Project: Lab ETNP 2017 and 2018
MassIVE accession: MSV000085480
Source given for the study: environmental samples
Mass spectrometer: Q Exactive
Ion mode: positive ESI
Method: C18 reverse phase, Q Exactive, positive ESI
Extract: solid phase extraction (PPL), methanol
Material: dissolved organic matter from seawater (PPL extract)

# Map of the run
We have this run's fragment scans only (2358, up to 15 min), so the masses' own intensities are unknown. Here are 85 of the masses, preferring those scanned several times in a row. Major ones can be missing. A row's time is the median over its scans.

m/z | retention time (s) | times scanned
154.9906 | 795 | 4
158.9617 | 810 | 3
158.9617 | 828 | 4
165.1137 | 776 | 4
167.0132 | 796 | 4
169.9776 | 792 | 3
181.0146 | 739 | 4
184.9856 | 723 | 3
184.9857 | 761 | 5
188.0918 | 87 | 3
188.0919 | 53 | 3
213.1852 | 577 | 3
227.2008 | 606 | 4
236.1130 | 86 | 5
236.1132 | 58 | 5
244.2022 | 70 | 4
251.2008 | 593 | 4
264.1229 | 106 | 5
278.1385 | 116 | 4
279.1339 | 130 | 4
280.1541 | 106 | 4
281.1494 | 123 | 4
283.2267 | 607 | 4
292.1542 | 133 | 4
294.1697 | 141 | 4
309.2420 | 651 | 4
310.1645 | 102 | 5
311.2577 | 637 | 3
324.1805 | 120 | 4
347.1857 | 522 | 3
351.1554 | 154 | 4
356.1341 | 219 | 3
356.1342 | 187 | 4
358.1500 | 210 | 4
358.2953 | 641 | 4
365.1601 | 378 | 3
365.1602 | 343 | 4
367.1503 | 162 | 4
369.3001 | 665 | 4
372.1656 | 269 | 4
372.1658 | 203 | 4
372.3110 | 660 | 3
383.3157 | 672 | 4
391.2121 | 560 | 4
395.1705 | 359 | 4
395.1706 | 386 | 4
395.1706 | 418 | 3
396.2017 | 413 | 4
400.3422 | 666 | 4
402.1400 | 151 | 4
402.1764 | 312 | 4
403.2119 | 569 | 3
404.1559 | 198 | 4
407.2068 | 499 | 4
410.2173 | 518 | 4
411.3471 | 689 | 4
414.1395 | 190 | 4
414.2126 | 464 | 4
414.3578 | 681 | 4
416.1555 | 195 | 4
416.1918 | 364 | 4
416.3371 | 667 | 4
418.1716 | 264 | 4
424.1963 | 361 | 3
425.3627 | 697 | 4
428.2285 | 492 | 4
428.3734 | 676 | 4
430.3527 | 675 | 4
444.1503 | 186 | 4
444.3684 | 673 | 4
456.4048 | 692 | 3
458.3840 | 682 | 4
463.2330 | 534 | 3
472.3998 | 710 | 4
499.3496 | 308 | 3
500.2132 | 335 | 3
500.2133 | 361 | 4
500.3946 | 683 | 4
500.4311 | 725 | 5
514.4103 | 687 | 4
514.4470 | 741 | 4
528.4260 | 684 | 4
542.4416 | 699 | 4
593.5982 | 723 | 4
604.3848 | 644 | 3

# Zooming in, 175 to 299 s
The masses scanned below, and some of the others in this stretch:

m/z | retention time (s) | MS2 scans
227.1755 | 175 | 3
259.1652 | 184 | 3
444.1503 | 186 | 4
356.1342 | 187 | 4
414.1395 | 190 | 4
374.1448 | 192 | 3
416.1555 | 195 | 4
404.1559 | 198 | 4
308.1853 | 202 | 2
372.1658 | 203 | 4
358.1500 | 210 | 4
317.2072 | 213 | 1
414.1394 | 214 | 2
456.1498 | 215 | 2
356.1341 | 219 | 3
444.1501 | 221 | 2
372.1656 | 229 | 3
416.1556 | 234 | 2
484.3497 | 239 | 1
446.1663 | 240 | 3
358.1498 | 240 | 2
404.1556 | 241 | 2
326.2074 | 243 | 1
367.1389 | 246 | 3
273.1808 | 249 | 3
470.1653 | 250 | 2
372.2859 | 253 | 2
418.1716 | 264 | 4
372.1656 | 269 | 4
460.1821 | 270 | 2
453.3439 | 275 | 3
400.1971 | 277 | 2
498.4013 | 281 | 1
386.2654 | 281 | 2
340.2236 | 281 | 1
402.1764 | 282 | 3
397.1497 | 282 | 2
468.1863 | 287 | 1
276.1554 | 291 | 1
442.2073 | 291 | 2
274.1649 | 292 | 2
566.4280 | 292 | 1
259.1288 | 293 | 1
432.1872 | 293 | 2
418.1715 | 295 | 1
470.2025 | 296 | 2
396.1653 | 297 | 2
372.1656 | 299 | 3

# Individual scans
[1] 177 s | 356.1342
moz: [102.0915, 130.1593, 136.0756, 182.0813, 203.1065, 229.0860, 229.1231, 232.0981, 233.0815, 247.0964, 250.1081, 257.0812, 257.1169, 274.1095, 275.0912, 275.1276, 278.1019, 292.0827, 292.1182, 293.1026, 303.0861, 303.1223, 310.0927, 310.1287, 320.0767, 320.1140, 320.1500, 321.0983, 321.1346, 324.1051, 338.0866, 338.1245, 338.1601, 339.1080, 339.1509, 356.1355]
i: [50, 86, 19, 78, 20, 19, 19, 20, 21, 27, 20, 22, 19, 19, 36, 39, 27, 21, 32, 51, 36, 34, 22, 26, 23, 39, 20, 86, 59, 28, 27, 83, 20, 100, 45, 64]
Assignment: Best ion formula, uncertain: C16H22NO8+.
Peak assignments:
- 102.0915 = C5H12NO+
- 136.0756 = C8H10NO+
- 182.0813 = C9H12NO3+
- 203.1065 = C13H15O2+
- 229.0860 = C14H13O3+
- 229.1231 = C15H17O2+
- 232.0981 = C13H14NO3+
- 233.0815 = C13H13O4+
- 247.0964 = C14H15O4+
- 250.1081 = C13H16NO4+
- 257.0812 = C15H13O4+
- 275.0912 = C15H15O5+
- 278.1019 = C14H16NO5+
- 292.0827 = C14H14NO6+
- 292.1182 = C15H18NO5+
- 293.1026 = C15H17O6+
- 303.0861 = C16H15O6+
- 310.0927 = C14H16NO7+
- 310.1287 = C15H20NO6+
- 320.1140 = C16H18NO6+
- 321.0983 = C16H17O7+
- 338.1245 = C16H20NO7+
- 339.1080 = C16H19O8+
- 356.1355 = precursor

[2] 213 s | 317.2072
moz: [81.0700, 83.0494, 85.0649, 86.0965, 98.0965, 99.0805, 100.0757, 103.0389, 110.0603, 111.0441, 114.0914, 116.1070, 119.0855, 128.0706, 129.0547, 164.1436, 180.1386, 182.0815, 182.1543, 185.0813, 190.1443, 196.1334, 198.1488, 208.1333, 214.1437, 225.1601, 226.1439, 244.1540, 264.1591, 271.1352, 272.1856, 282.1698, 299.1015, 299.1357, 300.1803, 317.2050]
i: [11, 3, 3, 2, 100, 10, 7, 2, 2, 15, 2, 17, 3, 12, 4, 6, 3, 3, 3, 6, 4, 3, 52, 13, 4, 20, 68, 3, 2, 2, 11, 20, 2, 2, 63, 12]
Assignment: The ion is C15H29N2O5+.
Peak assignments:
- 81.0700 = C6H9+
- 98.0965 = C6H12N+
- 99.0805 = C6H11O+
- 100.0757 = C5H10NO+
- 111.0441 = C6H7O2+
- 116.1070 = C6H14NO+
- 128.0706 = C6H10NO2+
- 129.0547 = C6H9O3+
- 164.1436 = C11H18N+
- 185.0813 = C9H13O4+
- 190.1443 = C9H20NO3+
- 198.1488 = C11H20NO2+
- 208.1333 = C12H18NO2+
- 214.1437 = C11H20NO3+
- 225.1601 = C12H21N2O2+
- 226.1439 = C12H20NO3+
- 272.1856 = C14H26NO4+
- 282.1698 = C15H24NO4+
- 300.1803 = C15H26NO5+
- 317.2050 = precursor

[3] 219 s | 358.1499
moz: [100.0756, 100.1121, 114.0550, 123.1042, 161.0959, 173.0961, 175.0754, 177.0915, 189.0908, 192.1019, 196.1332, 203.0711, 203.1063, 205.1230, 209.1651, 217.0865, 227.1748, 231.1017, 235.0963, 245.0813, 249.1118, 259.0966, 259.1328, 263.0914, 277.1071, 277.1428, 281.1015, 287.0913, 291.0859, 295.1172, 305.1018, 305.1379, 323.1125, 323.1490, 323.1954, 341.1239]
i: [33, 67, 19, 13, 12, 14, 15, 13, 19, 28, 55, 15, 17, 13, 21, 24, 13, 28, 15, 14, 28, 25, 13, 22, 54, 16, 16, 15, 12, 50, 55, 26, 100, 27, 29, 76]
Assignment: The ion is C16H24NO8+.
Peak assignments:
- 161.0959 = C11H13O+
- 173.0961 = C12H13O+
- 175.0754 = C11H11O2+
- 177.0915 = C11H13O2+
- 189.0908 = C12H13O2+
- 192.1019 = C11H14NO2+
- 196.1332 = C11H18NO2+
- 203.1063 = C13H15O2+
- 205.1230 = C13H17O2+
- 217.0865 = C13H13O3+
- 231.1017 = C14H15O3+
- 235.0963 = C13H15O4+
- 245.0813 = C14H13O4+
- 249.1118 = C14H17O4+
- 259.0966 = C15H15O4+
- 263.0914 = C14H15O5+
- 277.1071 = C15H17O5+
- 281.1015 = C14H17O6+
- 287.0913 = C16H15O5+
- 291.0859 = C15H15O6+
- 295.1172 = C15H19O6+
- 305.1018 = C16H17O6+
- 323.1125 = C16H19O7+
- 341.1239 = C16H21O8+

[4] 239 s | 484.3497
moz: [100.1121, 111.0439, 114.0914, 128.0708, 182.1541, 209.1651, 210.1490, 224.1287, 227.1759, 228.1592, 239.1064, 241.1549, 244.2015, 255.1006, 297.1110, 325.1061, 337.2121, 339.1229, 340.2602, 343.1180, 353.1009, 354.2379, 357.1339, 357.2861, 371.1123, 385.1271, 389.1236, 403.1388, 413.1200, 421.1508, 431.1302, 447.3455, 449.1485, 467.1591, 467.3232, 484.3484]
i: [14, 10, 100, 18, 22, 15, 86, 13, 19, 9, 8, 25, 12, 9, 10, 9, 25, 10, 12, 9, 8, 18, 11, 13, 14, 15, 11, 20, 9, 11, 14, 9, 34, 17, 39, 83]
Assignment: Likely formula C24H45N5O5 ([M+H]+, ion C24H46N5O5+).
Peak assignments:
- 100.1121 = C6H14N+
- 111.0439 = C6H7O2+
- 114.0914 = C6H12NO+
- 128.0708 = C6H10NO2+
- 182.1541 = C11H20NO+
- 209.1651 = C12H21N2O+
- 210.1490 = C12H20NO2+
- 224.1287 = C12H18NO3+
- 227.1759 = C12H23N2O2+
- 228.1592 = C12H22NO3+
- 239.1064 = C16H15O2+
- 241.1549 = C12H21N2O3+
- 244.2015 = C12H26N3O2+
- 337.2121 = C18H29N2O4+
- 340.2602 = C18H34N3O3+
- 354.2379 = C18H32N3O4+
- 357.2861 = C18H37N4O3+
- 467.3232 = C24H43N4O5+
- 484.3484 = precursor

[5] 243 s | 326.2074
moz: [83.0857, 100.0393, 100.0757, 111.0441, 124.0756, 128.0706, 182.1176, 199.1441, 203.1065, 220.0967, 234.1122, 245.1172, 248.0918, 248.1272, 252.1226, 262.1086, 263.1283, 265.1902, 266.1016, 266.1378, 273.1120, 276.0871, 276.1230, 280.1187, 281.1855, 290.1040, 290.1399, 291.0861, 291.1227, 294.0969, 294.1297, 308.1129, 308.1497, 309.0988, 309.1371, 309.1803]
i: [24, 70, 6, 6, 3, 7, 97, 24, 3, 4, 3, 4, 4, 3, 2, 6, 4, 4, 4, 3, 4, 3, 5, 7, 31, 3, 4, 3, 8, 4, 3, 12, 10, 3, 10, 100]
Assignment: The ion is C16H28N3O4+.
Peak assignments:
- 83.0857 = C6H11+
- 100.0393 = C4H6NO2+
- 100.0757 = C5H10NO+
- 111.0441 = C6H7O2+
- 128.0706 = C6H10NO2+
- 182.1176 = C10H16NO2+
- 199.1441 = C10H19N2O2+
- 281.1855 = C15H25N2O3+
- 309.1803 = C16H25N2O4+

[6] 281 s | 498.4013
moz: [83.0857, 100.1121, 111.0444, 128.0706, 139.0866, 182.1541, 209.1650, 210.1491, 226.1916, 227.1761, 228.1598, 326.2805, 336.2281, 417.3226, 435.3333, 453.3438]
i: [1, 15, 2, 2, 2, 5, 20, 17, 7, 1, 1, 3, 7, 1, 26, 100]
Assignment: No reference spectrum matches. Formula: undetermined. Precursor loses C2H7N to 453.3438. Small ions: 100.1121 C6H14N+.

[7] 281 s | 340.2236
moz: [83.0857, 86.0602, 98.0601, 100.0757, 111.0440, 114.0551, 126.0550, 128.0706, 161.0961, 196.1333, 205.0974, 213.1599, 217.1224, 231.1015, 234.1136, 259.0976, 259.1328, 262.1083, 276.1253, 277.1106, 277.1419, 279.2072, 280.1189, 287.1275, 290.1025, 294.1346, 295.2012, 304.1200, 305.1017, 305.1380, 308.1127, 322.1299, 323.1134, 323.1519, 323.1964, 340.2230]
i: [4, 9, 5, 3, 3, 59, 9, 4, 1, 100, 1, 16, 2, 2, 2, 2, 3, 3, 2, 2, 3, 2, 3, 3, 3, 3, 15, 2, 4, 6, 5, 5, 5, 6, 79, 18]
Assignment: Best ion formula, uncertain: C17H30N3O4+.
Peak assignments:
- 83.0857 = C6H11+
- 86.0602 = C4H8NO+
- 98.0601 = C5H8NO+
- 114.0551 = C5H8NO2+
- 126.0550 = C6H8NO2+
- 196.1333 = C11H18NO2+
- 213.1599 = C11H21N2O2+
- 295.2012 = C16H27N2O3+
- 323.1964 = C17H27N2O4+
- 340.2230 = precursor

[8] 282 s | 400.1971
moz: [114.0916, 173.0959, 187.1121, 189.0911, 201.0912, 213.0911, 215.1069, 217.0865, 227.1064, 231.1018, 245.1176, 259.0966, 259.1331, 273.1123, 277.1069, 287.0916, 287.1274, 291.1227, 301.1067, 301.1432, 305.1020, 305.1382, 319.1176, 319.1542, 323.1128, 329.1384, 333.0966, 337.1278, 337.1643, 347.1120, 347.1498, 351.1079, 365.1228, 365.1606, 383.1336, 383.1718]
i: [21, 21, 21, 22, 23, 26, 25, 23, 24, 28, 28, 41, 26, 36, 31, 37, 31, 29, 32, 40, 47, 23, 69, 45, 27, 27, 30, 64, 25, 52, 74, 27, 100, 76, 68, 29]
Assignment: The ion is C19H30NO8+.
Peak assignments:
- 173.0959 = C12H13O+
- 187.1121 = C13H15O+
- 189.0911 = C12H13O2+
- 201.0912 = C13H13O2+
- 213.0911 = C14H13O2+
- 215.1069 = C14H15O2+
- 217.0865 = C13H13O3+
- 259.1331 = C16H19O3+
- 273.1123 = C16H17O4+
- 287.0916 = C16H15O5+
- 287.1274 = C17H19O4+
- 291.1227 = C16H19O5+
- 301.1067 = C17H17O5+
- 301.1432 = C18H21O4+
- 305.1020 = C16H17O6+
- 305.1382 = C17H21O5+
- 319.1176 = C17H19O6+
- 319.1542 = C18H23O5+
- 323.1128 = C16H19O7+
- 329.1384 = C19H21O5+
- 337.1278 = C17H21O7+
- 337.1643 = C18H25O6+
- 347.1498 = C19H23O6+
- 365.1606 = C19H25O7+
- 383.1718 = C19H27O8+

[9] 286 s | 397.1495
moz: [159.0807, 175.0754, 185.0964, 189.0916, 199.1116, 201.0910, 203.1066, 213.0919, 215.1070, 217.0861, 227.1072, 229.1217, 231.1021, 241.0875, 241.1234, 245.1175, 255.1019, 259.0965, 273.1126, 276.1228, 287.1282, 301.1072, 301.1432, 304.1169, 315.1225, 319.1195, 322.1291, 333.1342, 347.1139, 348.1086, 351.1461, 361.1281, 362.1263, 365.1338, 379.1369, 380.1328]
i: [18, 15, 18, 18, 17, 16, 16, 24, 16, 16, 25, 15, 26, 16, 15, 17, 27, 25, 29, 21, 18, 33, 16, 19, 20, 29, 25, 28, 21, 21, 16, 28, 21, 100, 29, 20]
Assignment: Likely formula C19H24O9 ([M+H]+, ion C19H25O9+).
Peak assignments:
- 159.0807 = C11H11O+
- 175.0754 = C11H11O2+
- 185.0964 = C13H13O+
- 189.0916 = C12H13O2+
- 199.1116 = C14H15O+
- 201.0910 = C13H13O2+
- 203.1066 = C13H15O2+
- 213.0919 = C14H13O2+
- 215.1070 = C14H15O2+
- 217.0861 = C13H13O3+
- 227.1072 = C15H15O2+
- 229.1217 = C15H17O2+
- 231.1021 = C14H15O3+
- 241.1234 = C16H17O2+
- 245.1175 = C15H17O3+
- 255.1019 = C16H15O3+
- 259.0965 = C15H15O4+
- 273.1126 = C16H17O4+
- 287.1282 = C17H19O4+
- 301.1072 = C17H17O5+
- 301.1432 = C18H21O4+
- 304.1169 = C13H20O8+•
- 315.1225 = C18H19O5+
- 319.1195 = C17H19O6+
- 333.1342 = C18H21O6+
- 347.1139 = C18H19O7+
- 361.1281 = C19H21O7+
- 379.1369 = C19H23O8+

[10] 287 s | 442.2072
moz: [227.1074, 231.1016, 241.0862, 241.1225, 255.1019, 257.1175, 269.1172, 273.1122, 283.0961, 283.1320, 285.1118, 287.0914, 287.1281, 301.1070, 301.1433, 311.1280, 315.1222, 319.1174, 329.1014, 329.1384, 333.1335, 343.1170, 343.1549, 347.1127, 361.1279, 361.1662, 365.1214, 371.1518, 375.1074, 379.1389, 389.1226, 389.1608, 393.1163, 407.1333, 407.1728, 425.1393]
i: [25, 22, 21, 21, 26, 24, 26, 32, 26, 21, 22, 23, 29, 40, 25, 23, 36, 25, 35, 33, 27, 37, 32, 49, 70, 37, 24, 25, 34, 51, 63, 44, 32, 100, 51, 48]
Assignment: Likely formula C21H28O9 ([M+NH4]+, ion C21H32NO9+).
Peak assignments:
- 227.1074 = C15H15O2+
- 231.1016 = C14H15O3+
- 241.0862 = C15H13O3+
- 241.1225 = C16H17O2+
- 283.1320 = C18H19O3+
- 301.1433 = C18H21O4+
- 311.1280 = C19H19O4+
- 315.1222 = C18H19O5+
- 329.1014 = C18H17O6+
- 329.1384 = C19H21O5+
- 333.1335 = C18H21O6+
- 343.1170 = C19H19O6+
- 343.1549 = C20H23O5+
- 347.1127 = C18H19O7+
- 361.1279 = C19H21O7+
- 361.1662 = C20H25O6+
- 365.1214 = C18H21O8+
- 379.1389 = C19H23O8+
- 389.1608 = C21H25O7+

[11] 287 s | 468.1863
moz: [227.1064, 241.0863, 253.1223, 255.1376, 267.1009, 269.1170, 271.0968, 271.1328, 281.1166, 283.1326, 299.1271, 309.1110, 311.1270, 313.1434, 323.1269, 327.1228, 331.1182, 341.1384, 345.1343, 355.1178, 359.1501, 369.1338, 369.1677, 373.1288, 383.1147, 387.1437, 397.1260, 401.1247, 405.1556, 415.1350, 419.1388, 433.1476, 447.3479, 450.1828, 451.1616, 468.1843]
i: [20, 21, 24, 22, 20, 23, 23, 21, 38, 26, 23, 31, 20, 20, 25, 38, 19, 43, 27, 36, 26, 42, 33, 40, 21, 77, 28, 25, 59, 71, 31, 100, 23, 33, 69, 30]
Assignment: Likely formula C22H26O10 ([M+NH4]+, ion C22H30NO10+).
Peak assignments:
- 227.1064 = C15H15O2+
- 241.0863 = C15H13O3+
- 253.1223 = C17H17O2+
- 255.1376 = C17H19O2+
- 269.1170 = C17H17O3+
- 271.0968 = C16H15O4+
- 271.1328 = C17H19O3+
- 283.1326 = C18H19O3+
- 299.1271 = C18H19O4+
- 309.1110 = C19H17O4+
- 311.1270 = C19H19O4+
- 313.1434 = C19H21O4+
- 323.1269 = C20H19O4+
- 327.1228 = C19H19O5+
- 331.1182 = C18H19O6+
- 341.1384 = C20H21O5+
- 345.1343 = C19H21O6+
- 355.1178 = C20H19O6+
- 359.1501 = C20H23O6+
- 369.1338 = C21H21O6+
- 373.1288 = C20H21O7+
- 383.1147 = C21H19O7+
- 387.1437 = C21H23O7+
- 397.1260 = C22H21O7+
- 401.1247 = C21H21O8+
- 405.1556 = C21H25O8+
- 433.1476 = C22H25O9+
- 451.1616 = C22H27O10+
- 468.1843 = precursor

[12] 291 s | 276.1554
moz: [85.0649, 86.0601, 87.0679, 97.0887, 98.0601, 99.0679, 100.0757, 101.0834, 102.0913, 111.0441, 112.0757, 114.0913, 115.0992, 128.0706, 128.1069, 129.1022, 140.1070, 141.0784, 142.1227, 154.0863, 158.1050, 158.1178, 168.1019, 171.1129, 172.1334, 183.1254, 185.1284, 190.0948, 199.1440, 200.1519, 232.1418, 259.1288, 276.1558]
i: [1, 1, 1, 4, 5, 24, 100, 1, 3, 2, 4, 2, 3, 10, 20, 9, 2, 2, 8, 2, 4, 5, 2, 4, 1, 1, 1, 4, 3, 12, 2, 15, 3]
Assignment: Likely formula C11H21N3O5 ([M+H]+, ion C11H22N3O5+).
Peak assignments:
- 98.0601 = C5H8NO+
- 100.0757 = C5H10NO+
- 112.0757 = C6H10NO+
- 128.0706 = C6H10NO2+
- 128.1069 = C7H14NO+
- 129.1022 = C6H13N2O+
- 142.1227 = C8H16NO+
- 158.1178 = C8H16NO2+
- 171.1129 = C8H15N2O2+
- 259.1288 = C11H19N2O5+
- 276.1558 = precursor

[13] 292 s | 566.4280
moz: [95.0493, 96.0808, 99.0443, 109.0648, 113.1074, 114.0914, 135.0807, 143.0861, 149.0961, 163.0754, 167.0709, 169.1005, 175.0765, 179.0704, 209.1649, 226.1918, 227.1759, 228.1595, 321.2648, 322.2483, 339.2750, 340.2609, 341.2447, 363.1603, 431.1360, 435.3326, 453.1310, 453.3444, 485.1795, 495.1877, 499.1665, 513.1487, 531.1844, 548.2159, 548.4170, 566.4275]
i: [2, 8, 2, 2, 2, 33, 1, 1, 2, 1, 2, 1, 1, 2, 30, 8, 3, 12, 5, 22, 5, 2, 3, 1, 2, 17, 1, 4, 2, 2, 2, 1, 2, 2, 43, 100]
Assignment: [M+H]+ of C30H55N5O5; best candidate, uncertain: O=C1CCCCCNC(=O)CCCCCNC(=O)CCCCCNC(=O)CCCCCNC(=O)CCCCCN1.
Peak assignments:
- 95.0493 = C6H7O+
- 96.0808 = C6H10N+
- 109.0648 = C7H9O+
- 113.1074 = C6H13N2+
- 114.0914 = C6H12NO+
- 167.0709 = C9H11O3+
- 209.1649 = C12H21N2O+
- 226.1918 = C12H24N3O+
- 227.1759 = C12H23N2O2+
- 228.1595 = C12H22NO3+
- 322.2483 = C18H32N3O2+
- 339.2750 = C18H35N4O2+
- 341.2447 = C18H33N2O4+
- 435.3326 = C24H43N4O3+
- 453.3444 = C24H45N4O4+
- 548.4170 = C30H54N5O4+
- 566.4275 = precursor
Ranked candidates for C30H55N5O5 [M+H]+:
- 57% O=C1CCCCCNC(=O)CCCCCNC(=O)CCCCCNC(=O)CCCCCNC(=O)CCCCCN1
- 43% other

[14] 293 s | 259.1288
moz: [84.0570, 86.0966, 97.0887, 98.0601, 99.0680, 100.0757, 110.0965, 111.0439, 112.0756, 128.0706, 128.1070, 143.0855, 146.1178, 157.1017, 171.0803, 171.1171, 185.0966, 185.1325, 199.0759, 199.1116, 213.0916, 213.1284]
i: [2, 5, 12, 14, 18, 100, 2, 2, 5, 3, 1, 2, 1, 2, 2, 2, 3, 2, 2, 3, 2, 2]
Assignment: Appears at about the same time as scan 12, and together they fit one molecule, C11H21N3O5, as [M+H]+ there and [M+H-NH3]+ here. The ion is then C11H19N2O5+.
Peak assignments:
- 86.0966 = C5H12N+
- 98.0601 = C5H8NO+
- 100.0757 = C5H10NO+
- 112.0756 = C6H10NO+

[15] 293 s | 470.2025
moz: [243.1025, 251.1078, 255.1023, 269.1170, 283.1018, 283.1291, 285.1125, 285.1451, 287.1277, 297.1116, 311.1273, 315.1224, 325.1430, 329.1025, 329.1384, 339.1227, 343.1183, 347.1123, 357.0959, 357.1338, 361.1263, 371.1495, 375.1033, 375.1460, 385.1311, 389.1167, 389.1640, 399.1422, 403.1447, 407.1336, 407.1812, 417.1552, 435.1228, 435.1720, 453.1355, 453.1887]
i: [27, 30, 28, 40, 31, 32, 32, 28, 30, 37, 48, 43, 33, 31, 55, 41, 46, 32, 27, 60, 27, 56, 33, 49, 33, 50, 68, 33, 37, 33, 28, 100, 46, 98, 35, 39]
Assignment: Likely formula C22H28O10 ([M+NH4]+, ion C22H32NO10+).
Peak assignments:
- 243.1025 = C15H15O3+
- 251.1078 = C17H15O2+
- 255.1023 = C16H15O3+
- 283.1018 = C10H19O9+
- 287.1277 = C17H19O4+
- 311.1273 = C19H19O4+
- 325.1430 = C20H21O4+
- 329.1384 = C19H21O5+
- 339.1227 = C20H19O5+
- 343.1183 = C19H19O6+
- 357.0959 = C19H17O7+
- 357.1338 = C20H21O6+
- 361.1263 = C19H21O7+
- 371.1495 = C21H23O6+
- 375.1460 = C20H23O7+
- 399.1422 = C22H23O7+
- 407.1336 = C20H23O9+
- 417.1552 = C22H25O8+

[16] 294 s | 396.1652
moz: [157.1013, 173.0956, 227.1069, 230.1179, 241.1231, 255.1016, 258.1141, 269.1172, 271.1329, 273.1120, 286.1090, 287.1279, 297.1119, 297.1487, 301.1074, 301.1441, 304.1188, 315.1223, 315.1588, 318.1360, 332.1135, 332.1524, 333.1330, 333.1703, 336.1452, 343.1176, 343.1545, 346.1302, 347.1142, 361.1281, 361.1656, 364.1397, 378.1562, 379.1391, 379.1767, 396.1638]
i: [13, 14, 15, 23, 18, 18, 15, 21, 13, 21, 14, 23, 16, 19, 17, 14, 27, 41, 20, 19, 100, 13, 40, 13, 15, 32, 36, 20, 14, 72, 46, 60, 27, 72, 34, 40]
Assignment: Best ion formula, uncertain: C19H26NO8+.
Peak assignments:
- 157.1013 = C12H13+
- 173.0956 = C12H13O+
- 227.1069 = C15H15O2+
- 230.1179 = C14H16NO2+
- 241.1231 = C16H17O2+
- 255.1016 = C16H15O3+
- 269.1172 = C17H17O3+
- 271.1329 = C17H19O3+
- 273.1120 = C16H17O4+
- 286.1090 = C16H16NO4+
- 287.1279 = C17H19O4+
- 297.1119 = C18H17O4+
- 301.1074 = C17H17O5+
- 301.1441 = C18H21O4+
- 304.1188 = C16H18NO5+
- 315.1223 = C18H19O5+
- 332.1135 = C17H18NO6+
- 333.1330 = C18H21O6+
- 336.1452 = C17H22NO6+
- 343.1176 = C19H19O6+
- 346.1302 = C18H20NO6+
- 347.1142 = C18H19O7+
- 361.1281 = C19H21O7+
- 364.1397 = C18H22NO7+
- 378.1562 = C19H24NO7+
- 379.1391 = C19H23O8+
- 396.1638 = precursor

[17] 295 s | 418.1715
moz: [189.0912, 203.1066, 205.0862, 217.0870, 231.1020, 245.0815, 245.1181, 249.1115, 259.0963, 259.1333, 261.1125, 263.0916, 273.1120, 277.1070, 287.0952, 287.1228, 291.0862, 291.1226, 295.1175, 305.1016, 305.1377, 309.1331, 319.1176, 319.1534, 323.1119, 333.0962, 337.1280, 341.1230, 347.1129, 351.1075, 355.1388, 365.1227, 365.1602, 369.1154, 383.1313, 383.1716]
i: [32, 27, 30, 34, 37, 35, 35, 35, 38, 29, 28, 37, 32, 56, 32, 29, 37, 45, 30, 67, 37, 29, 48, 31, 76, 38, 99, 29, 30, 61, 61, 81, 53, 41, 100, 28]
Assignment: The ion is C18H28NO10+.
Peak assignments:
- 189.0912 = C12H13O2+
- 203.1066 = C13H15O2+
- 205.0862 = C12H13O3+
- 217.0870 = C13H13O3+
- 245.1181 = C15H17O3+
- 249.1115 = C14H17O4+
- 259.0963 = C15H15O4+
- 259.1333 = C16H19O3+
- 261.1125 = C15H17O4+
- 273.1120 = C16H17O4+
- 277.1070 = C15H17O5+
- 291.0862 = C15H15O6+
- 291.1226 = C16H19O5+
- 295.1175 = C15H19O6+
- 305.1016 = C16H17O6+
- 305.1377 = C17H21O5+
- 309.1331 = C16H21O6+
- 319.1176 = C17H19O6+
- 323.1119 = C16H19O7+
- 333.0962 = C17H17O7+
- 337.1280 = C17H21O7+
- 341.1230 = C16H21O8+
- 347.1129 = C18H19O7+
- 351.1075 = C17H19O8+
- 355.1388 = C17H23O8+
- 365.1227 = C18H21O8+

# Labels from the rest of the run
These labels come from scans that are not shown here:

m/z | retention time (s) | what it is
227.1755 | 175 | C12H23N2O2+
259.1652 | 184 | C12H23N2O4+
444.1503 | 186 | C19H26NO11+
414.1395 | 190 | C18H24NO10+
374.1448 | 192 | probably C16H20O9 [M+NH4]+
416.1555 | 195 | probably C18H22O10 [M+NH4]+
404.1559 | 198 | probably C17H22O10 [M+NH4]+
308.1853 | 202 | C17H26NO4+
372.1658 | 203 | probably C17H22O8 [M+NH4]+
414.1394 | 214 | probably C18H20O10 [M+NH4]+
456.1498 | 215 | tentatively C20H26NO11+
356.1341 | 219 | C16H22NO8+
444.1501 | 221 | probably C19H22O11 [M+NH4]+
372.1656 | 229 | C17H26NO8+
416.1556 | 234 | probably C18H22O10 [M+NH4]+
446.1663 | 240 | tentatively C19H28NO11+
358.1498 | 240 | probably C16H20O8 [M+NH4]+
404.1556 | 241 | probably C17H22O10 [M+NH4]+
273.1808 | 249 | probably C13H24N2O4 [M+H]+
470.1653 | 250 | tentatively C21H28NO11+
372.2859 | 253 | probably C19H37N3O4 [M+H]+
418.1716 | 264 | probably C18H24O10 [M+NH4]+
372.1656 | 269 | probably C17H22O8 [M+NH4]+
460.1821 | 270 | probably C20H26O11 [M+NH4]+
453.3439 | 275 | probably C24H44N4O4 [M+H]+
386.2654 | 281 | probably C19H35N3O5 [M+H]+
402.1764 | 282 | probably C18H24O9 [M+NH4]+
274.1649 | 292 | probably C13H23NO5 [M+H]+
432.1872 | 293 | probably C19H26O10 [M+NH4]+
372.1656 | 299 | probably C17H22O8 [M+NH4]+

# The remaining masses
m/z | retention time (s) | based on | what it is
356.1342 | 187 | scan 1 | tentatively C16H22NO8+
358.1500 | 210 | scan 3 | C16H24NO8+
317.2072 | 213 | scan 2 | C15H29N2O5+
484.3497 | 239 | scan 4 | probably C24H45N5O5 [M+H]+
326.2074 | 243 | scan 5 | C16H28N3O4+
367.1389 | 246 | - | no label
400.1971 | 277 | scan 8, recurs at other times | C19H30NO8+ (perhaps background, or a peak's tail)
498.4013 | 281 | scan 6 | no label
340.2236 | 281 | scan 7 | tentatively C17H30N3O4+
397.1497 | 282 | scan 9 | probably C19H24O9 [M+H]+
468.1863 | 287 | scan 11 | probably C22H26O10 [M+NH4]+
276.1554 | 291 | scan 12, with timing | probably [M+NH4]+ of the molecule that gives 259.1288 (C11H18N2O5)
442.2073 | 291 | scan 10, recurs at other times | probably C21H28O9 [M+NH4]+ (perhaps background, or a peak's tail)
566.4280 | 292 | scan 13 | tentatively O=C1CCCCCNC(=O)CCCCCNC(=O)CCCCCNC(=O)CCCCCNC(=O)CCCCCN1, C30H55N5O5 [M+H]+, usually a lab contaminant
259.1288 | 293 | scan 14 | probably C11H18N2O5 [M+H]+
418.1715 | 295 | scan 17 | C18H28NO10+
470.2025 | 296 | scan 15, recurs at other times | probably C22H28O10 [M+NH4]+ (perhaps background, or a peak's tail)
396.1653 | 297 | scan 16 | tentatively C19H26NO8+

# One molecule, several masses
- At 293 s, 2 masses probably come from one molecule, C11H18N2O5: 259.1288 [M+H]+ and 276.1554 [M+NH4]+.